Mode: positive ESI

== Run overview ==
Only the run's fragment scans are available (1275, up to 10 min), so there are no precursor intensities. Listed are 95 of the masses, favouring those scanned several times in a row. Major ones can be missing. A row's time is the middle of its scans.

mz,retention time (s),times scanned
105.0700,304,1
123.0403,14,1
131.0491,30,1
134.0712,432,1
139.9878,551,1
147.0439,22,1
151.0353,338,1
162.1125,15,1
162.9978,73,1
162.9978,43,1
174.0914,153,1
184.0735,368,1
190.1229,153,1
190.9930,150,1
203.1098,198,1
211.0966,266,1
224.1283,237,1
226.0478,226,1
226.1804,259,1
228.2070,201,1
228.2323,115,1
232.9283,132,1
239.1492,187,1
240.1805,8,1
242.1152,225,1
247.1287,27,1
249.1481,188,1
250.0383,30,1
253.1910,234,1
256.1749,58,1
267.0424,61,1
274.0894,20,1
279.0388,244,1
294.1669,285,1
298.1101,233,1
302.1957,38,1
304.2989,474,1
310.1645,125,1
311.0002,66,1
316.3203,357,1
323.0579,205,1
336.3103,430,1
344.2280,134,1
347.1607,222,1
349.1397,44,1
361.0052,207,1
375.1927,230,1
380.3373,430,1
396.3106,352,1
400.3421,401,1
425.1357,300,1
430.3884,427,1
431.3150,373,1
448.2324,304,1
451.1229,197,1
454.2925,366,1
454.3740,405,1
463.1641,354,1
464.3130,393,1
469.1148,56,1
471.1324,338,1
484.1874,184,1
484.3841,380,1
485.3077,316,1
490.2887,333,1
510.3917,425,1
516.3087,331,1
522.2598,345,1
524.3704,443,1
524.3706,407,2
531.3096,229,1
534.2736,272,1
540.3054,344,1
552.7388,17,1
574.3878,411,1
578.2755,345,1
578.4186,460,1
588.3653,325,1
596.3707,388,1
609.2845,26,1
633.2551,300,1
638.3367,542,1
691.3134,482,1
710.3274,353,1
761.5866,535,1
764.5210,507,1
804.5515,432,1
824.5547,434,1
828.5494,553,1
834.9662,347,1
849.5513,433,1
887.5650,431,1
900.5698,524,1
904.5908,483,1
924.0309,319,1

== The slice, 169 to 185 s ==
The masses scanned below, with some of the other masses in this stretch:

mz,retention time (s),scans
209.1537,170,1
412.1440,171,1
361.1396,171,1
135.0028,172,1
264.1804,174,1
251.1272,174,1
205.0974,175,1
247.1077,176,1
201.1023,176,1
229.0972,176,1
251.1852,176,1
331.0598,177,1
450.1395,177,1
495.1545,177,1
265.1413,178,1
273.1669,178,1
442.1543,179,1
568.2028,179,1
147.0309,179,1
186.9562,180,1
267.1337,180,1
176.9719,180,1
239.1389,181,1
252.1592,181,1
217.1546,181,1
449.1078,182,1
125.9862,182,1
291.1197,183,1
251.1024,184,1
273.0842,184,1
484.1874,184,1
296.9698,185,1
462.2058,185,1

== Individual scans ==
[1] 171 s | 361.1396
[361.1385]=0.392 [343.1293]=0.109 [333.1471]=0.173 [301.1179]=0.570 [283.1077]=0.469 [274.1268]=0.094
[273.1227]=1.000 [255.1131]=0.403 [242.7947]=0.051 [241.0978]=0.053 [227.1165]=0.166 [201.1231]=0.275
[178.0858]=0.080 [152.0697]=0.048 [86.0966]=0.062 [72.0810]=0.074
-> C18H21N2O6+; most likely C18H20N2O6 as [M+H]+. No structure assigned. (p = 0.94).
Structure candidates for C18H20N2O6 [M+H]+, most likely first: CC1=C(CCC(=O)O)C(=Cc2[nH]c(C=O)c(C)c2CCC(=O)O)NC1=O (in silico), p=9%; Cc1c(-c2[nH]c(C=O)c(CCC(=O)O)c2C)[nH]c(C=O)c1CCC(=O)O (in silico), p=3%; Cc1c(C=O)[nH]c(-c2[nH]c(C=O)c(C)c2CCC(=O)O)c1CCC(=O)O (in silico), p=3%; not listed, p=85%
Fragment ions: m/z 72.0810 C4H10N+; m/z 86.0966 C5H12N+; m/z 152.0697 C8H10NO2+; m/z 178.0858 C10H12NO2+; m/z 241.0978 C14H13N2O2+; m/z 255.1131 C15H15N2O2+; m/z 273.1227 C15H17N2O3+; m/z 283.1077 C16H15N2O3+; m/z 301.1179 C16H17N2O4+; m/z 343.1293 C18H19N2O5+; m/z 361.1385 precursor

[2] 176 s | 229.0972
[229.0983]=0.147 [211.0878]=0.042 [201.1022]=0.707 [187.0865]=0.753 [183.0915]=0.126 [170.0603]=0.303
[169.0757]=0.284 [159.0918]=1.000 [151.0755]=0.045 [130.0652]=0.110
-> Putatively N-Acetyltryptophan (C13H14N2O3, [M+H-H2O]+): CC(=O)NC(Cc1c[nH]c2ccccc12)C(=O)O. Class: Carboxylic acids and derivatives.
Fragment ions: m/z 130.0652 C9H8N+ indolylmethyl (quinolinium); m/z 159.0918 C10H11N2+ tryptophan immonium; m/z 169.0757 C11H9N2+; m/z 170.0603 C11H8NO+; m/z 183.0915 C12H11N2+; m/z 187.0865 C11H11N2O+; m/z 201.1022 C12H13N2O+; m/z 229.0983 precursor

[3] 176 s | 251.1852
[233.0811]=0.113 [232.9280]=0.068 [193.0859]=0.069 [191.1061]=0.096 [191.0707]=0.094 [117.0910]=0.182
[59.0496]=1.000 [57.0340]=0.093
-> [M+H]+ of C12H26O5; best candidate, uncertain: Tetrapropylene glycol, CC(O)COC(C)COC(C)COC(C)CO. (p = 0.61).
Structure candidates for C12H26O5 [M+H]+, most likely first: Tetrapropylene glycol, CC(O)COC(C)COC(C)COC(C)CO, p=61%; CC(O)COC(C)COCC(C)OCC(C)O, p=5%; not listed, p=34%
Fragment ions: m/z 57.0340 C3H5O+; m/z 59.0496 C3H7O+; m/z 117.0910 C6H13O2+

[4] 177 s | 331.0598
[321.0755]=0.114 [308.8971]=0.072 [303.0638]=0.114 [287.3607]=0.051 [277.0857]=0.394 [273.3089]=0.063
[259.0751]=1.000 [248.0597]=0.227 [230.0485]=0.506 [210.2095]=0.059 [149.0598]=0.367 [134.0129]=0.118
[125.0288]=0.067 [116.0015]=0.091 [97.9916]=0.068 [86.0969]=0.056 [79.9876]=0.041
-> Likely calcium adduct ion: CaC14H15N2O5+. (p = 0.50)

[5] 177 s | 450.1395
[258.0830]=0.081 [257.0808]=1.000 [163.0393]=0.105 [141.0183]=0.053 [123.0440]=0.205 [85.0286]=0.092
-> C21H24NO10+; most likely C21H20O10 as [M+NH4]+. No structure assigned. (p = 0.99). Class: Isoflavonoids.
Structure candidates for C21H20O10 [M+NH4]+, most likely first: O=C1c2ccc(O)cc2OCC1c1ccc(OC2OC(C(=O)O)C(O)C(O)C2O)cc1 (in silico), p=18%; Dihydrodaidzein 7-O-glucuronide, O=C1c2ccc(OC3OC(C(=O)O)C(O)C(O)C3O)cc2OCC1c1ccc(O)cc1, p=11%; not listed, p=71%
Fragment ions: m/z 85.0286 C4H5O2+; m/z 123.0440 C7H7O2+; m/z 141.0183 C6H5O4+; m/z 163.0393 C9H7O3+; m/z 257.0808 C15H13O4+

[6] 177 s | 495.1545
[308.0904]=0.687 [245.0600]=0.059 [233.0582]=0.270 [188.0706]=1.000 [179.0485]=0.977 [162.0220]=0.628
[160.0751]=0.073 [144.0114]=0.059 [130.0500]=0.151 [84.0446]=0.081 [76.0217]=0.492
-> C21H27N4O8S+; most likely C21H26N4O8S as [M+H]+. No structure assigned. (p = 0.95).
Fragment ions: m/z 76.0217 C2H6NS+; m/z 84.0446 C4H6NO+; m/z 130.0500 C5H8NO3+; m/z 144.0114 C5H6NO2S+; m/z 160.0751 C10H10NO+; m/z 162.0220 C5H8NO3S+; m/z 188.0706 C11H10NO2+

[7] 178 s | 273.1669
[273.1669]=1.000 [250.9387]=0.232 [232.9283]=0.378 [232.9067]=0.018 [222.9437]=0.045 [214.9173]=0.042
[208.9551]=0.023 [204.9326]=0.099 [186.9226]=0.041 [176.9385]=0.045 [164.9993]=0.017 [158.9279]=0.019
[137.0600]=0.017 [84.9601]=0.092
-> Elutes with scan 3, and together they fit one molecule, C12H26O5, as [M+H]+ there and [M+Na]+ here. The ion is then C12H26NaO5+.

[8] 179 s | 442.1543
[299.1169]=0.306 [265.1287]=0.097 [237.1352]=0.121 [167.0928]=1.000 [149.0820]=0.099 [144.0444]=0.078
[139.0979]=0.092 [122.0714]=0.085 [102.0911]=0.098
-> Ranked ion formulas (unconfirmed): C21H24N5O4S+, score 0.51. Top candidate: [M+H]+ of C21H23N5O4S. Under C21H24N5O4S+: peaks explained: 265.1287 C12H17N4O3+, 237.1352 C11H17N4O2+, 167.0928 C7H11N4O+, 149.0820 C7H9N4+, 144.0444 C9H6NO+, 139.0979 C6H11N4+, 122.0714 C6H8N3+, 102.0911 C5H12NO+. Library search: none.

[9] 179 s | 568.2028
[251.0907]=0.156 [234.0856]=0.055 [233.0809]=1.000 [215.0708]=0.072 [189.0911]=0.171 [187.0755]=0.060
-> C26H34NO13+; most likely C26H30O13 as [M+NH4]+. No structure assigned. (p = 0.79).
Fragment ions: m/z 187.0755 C12H11O2+; m/z 189.0911 C12H13O2+; m/z 215.0708 C13H11O3+; m/z 233.0809 C13H13O4+; m/z 251.0907 C13H15O5+

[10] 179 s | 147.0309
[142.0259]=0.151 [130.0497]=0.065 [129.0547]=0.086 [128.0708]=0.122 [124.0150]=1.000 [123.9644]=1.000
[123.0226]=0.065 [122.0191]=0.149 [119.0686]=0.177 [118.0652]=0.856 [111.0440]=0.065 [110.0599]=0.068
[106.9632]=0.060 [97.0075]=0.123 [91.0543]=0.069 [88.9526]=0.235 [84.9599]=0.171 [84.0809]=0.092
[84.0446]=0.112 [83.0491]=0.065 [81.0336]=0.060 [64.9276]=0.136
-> Fragments with one fitting formula: 84.0446 C4H6NO+, 83.0491 C5H7O+, 81.0336 C5H5O+. No formula scored well. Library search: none.

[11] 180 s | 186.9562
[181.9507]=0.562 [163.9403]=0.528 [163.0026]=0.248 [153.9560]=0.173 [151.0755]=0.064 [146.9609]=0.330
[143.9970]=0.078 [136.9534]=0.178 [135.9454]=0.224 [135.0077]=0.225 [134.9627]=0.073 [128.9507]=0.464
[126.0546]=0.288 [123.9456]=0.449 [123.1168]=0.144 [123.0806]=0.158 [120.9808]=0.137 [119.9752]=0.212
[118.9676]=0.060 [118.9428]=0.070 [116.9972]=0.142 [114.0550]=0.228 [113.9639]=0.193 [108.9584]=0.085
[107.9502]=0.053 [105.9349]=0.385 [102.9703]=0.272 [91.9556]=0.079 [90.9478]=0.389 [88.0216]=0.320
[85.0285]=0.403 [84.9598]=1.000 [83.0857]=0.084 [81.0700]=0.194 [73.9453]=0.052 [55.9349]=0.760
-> Reads as inorganic or metal-containing ion. (p = 0.80)

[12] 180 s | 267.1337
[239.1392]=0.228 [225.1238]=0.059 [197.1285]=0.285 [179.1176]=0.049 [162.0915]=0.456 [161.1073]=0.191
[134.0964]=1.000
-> C13H19N2O4+; most likely C13H18N2O4 as [M+H]+. No structure assigned. (p = 0.91).
Structure candidates for C13H18N2O4 [M+H]+, most likely first: CC(=O)NC(CCCCn1cccc1C=O)C(=O)O (in silico), p=19%; not listed, p=81%
Fragment ions: m/z 134.0964 C9H12N+; m/z 161.1073 C10H13N2+; m/z 162.0915 C10H12NO+; m/z 179.1176 C10H15N2O+; m/z 197.1285 C10H17N2O2+; m/z 225.1238 C11H17N2O3+; m/z 239.1392 C12H19N2O3+

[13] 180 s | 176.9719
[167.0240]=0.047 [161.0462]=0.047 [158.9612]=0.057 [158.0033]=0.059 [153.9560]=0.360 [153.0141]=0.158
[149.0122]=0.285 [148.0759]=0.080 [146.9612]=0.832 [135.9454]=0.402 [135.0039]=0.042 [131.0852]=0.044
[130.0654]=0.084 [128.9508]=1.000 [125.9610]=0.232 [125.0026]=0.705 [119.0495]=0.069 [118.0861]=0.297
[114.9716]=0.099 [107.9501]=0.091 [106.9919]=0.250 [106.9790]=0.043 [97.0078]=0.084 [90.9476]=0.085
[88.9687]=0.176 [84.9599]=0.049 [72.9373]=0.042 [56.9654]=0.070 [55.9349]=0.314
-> Reads as inorganic or metal-containing ion. (p = 0.80)

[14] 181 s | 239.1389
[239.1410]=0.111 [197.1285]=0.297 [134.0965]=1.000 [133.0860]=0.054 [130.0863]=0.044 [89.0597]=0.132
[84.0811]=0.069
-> Ion formula probably C12H19N2O3+. (p = 0.72). Class: Carboxylic acids and derivatives.
Structure candidates for C12H18N2O3 [M+H]+, most likely first: CC(=O)NC(CCCCn1cccc1)C(=O)O (in silico), p=17%; not listed, p=83%
Fragment ions: m/z 84.0811 C5H10N+; m/z 130.0863 C6H12NO2+; m/z 134.0965 C9H12N+; m/z 197.1285 C10H17N2O2+; m/z 239.1410 precursor

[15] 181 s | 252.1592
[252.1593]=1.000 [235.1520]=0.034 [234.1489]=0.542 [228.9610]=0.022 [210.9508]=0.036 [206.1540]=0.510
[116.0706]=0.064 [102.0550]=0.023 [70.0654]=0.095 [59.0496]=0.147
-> C14H22NO3+; most likely C14H21NO3 as [M+H]+. No structure assigned. (p = 0.89).
Structure candidates for C14H21NO3 [M+H]+, most likely first: CC(C)CC(NCCc1ccc(O)cc1)C(=O)O, p=10%; 8-(5-hydroxy-6-methyl-2-pyridinyl)octanoic acid, Cc1nc(CCCCCCCC(=O)O)ccc1O, p=6%; 2-[(2-hydroxy-2-phenylethyl)amino]-4-methylpentanoic acid, CC(C)CC(NCC(O)c1ccccc1)C(=O)O, p=5%; not listed, p=79%
Fragment ions: m/z 59.0496 C3H7O+; m/z 70.0654 C4H8N+; m/z 102.0550 C4H8NO2+; m/z 116.0706 C5H10NO2+; m/z 206.1540 C13H20NO+; m/z 234.1489 C14H20NO2+; m/z 252.1593 precursor

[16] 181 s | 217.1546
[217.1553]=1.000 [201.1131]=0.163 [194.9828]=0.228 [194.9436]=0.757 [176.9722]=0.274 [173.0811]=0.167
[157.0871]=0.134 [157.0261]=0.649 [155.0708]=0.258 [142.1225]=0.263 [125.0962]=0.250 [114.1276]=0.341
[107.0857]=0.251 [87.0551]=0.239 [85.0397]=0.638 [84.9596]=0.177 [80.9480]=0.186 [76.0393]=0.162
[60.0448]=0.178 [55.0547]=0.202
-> Composition C10H21N2O3+; not identified further. This scan alone may not settle the call.

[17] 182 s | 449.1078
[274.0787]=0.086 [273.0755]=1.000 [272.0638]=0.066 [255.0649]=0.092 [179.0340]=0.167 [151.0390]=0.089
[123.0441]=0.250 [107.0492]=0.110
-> Composition C21H21O11+; not identified further. (p = 0.99).
Fragment ions: m/z 107.0492 C7H7O+; m/z 123.0441 C7H7O2+; m/z 151.0390 C8H7O3+; m/z 179.0340 C9H7O4+; m/z 255.0649 C15H11O4+; m/z 273.0755 C15H13O5+

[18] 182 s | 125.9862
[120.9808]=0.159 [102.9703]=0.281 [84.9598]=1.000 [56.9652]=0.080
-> Likely calcium adduct ion: CaC3H4NO2+. (p = 0.65)

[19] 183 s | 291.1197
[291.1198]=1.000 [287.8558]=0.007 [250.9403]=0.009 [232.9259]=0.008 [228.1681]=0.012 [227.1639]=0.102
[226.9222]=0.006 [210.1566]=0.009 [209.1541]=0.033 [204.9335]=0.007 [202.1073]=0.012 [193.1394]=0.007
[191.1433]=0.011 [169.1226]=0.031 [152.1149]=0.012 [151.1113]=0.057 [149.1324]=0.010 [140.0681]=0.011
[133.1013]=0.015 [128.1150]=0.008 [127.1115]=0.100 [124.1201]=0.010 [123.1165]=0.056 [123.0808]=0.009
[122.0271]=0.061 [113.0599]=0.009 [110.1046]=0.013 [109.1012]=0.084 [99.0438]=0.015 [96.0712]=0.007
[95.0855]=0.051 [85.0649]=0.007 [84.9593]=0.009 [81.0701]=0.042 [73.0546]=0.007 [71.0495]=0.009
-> Ion formula probably C14H20NaO5+. This ion alone may not settle the call. (p = 0.51).
Fragment ions: m/z 71.0495 C4H7O+; m/z 81.0701 C6H9+; m/z 85.0649 C5H9O+; m/z 95.0855 C7H11+; m/z 99.0438 C5H7O2+; m/z 109.1012 C8H13+; m/z 113.0599 C6H9O2+; m/z 123.0808 C8H11O+; m/z 123.1165 C9H15+; m/z 127.1115 C8H15O+; m/z 133.1013 C10H13+; m/z 149.1324 C11H17+; m/z 151.1113 C10H15O+; m/z 169.1226 C10H17O2+; m/z 291.1198 precursor

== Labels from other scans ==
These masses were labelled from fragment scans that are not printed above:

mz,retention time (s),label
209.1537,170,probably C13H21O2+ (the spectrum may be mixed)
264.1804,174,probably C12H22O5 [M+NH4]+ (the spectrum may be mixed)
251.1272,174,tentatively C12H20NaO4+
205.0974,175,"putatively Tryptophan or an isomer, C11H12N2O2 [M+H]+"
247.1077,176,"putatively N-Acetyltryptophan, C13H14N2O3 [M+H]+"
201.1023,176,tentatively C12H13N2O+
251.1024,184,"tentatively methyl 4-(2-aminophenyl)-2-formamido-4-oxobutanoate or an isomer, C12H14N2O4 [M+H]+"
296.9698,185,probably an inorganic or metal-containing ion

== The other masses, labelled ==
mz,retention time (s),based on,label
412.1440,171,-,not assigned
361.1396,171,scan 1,probably C18H20N2O6 [M+H]+
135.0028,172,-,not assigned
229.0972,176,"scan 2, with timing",probably [M+H-H2O]+ of the molecule that gives 247.1077 (putatively N-Acetyltryptophan)
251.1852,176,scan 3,"tentatively Tetrapropylene glycol, C12H26O5 [M+H]+, usually a lab contaminant"
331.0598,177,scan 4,probably a calcium adduct ion
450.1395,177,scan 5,probably C21H20O10 [M+NH4]+
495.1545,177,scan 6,probably C21H26N4O8S [M+H]+
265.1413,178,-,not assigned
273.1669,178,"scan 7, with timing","probably [M+Na]+ of the molecule that gives 251.1852 (tentatively Tetrapropylene glycol), usually a lab contaminant"
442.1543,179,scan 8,not assigned
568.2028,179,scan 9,probably C26H30O13 [M+NH4]+
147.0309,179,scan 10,not assigned
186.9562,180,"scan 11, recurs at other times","probably an inorganic or metal-containing ion (perhaps background, or a peak's tail)"
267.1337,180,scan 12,probably C13H18N2O4 [M+H]+
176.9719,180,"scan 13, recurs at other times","probably an inorganic or metal-containing ion (perhaps background, or a peak's tail)"
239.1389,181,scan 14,tentatively C12H19N2O3+
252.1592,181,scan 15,probably C14H21NO3 [M+H]+
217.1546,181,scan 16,probably C10H21N2O3+
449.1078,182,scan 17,C21H21O11+
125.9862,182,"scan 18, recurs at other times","probably a calcium adduct ion (perhaps background, or a peak's tail)"
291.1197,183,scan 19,tentatively C14H20NaO5+
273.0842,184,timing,probably [M+Na]+ of the molecule that gives 251.1024 (C12H14N2O4)
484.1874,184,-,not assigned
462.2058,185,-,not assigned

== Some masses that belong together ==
- At 176 s, 2 masses probably come from one molecule, putatively N-Acetyltryptophan (C13H14N2O3): 247.1077 [M+H]+ and 229.0972 [M+H-H2O]+.
- At 176 s, 2 masses probably come from one molecule, tentatively Tetrapropylene glycol (C12H26O5), usually a lab contaminant: 251.1852 [M+H]+ and 273.1669 [M+Na]+.
- At 184 s, 2 masses probably come from one molecule, tentatively methyl 4-(2-aminophenyl)-2-formamido-4-oxobutanoate or an isomer (C12H14N2O4): 251.1024 [M+H]+ and 273.0842 [M+Na]+.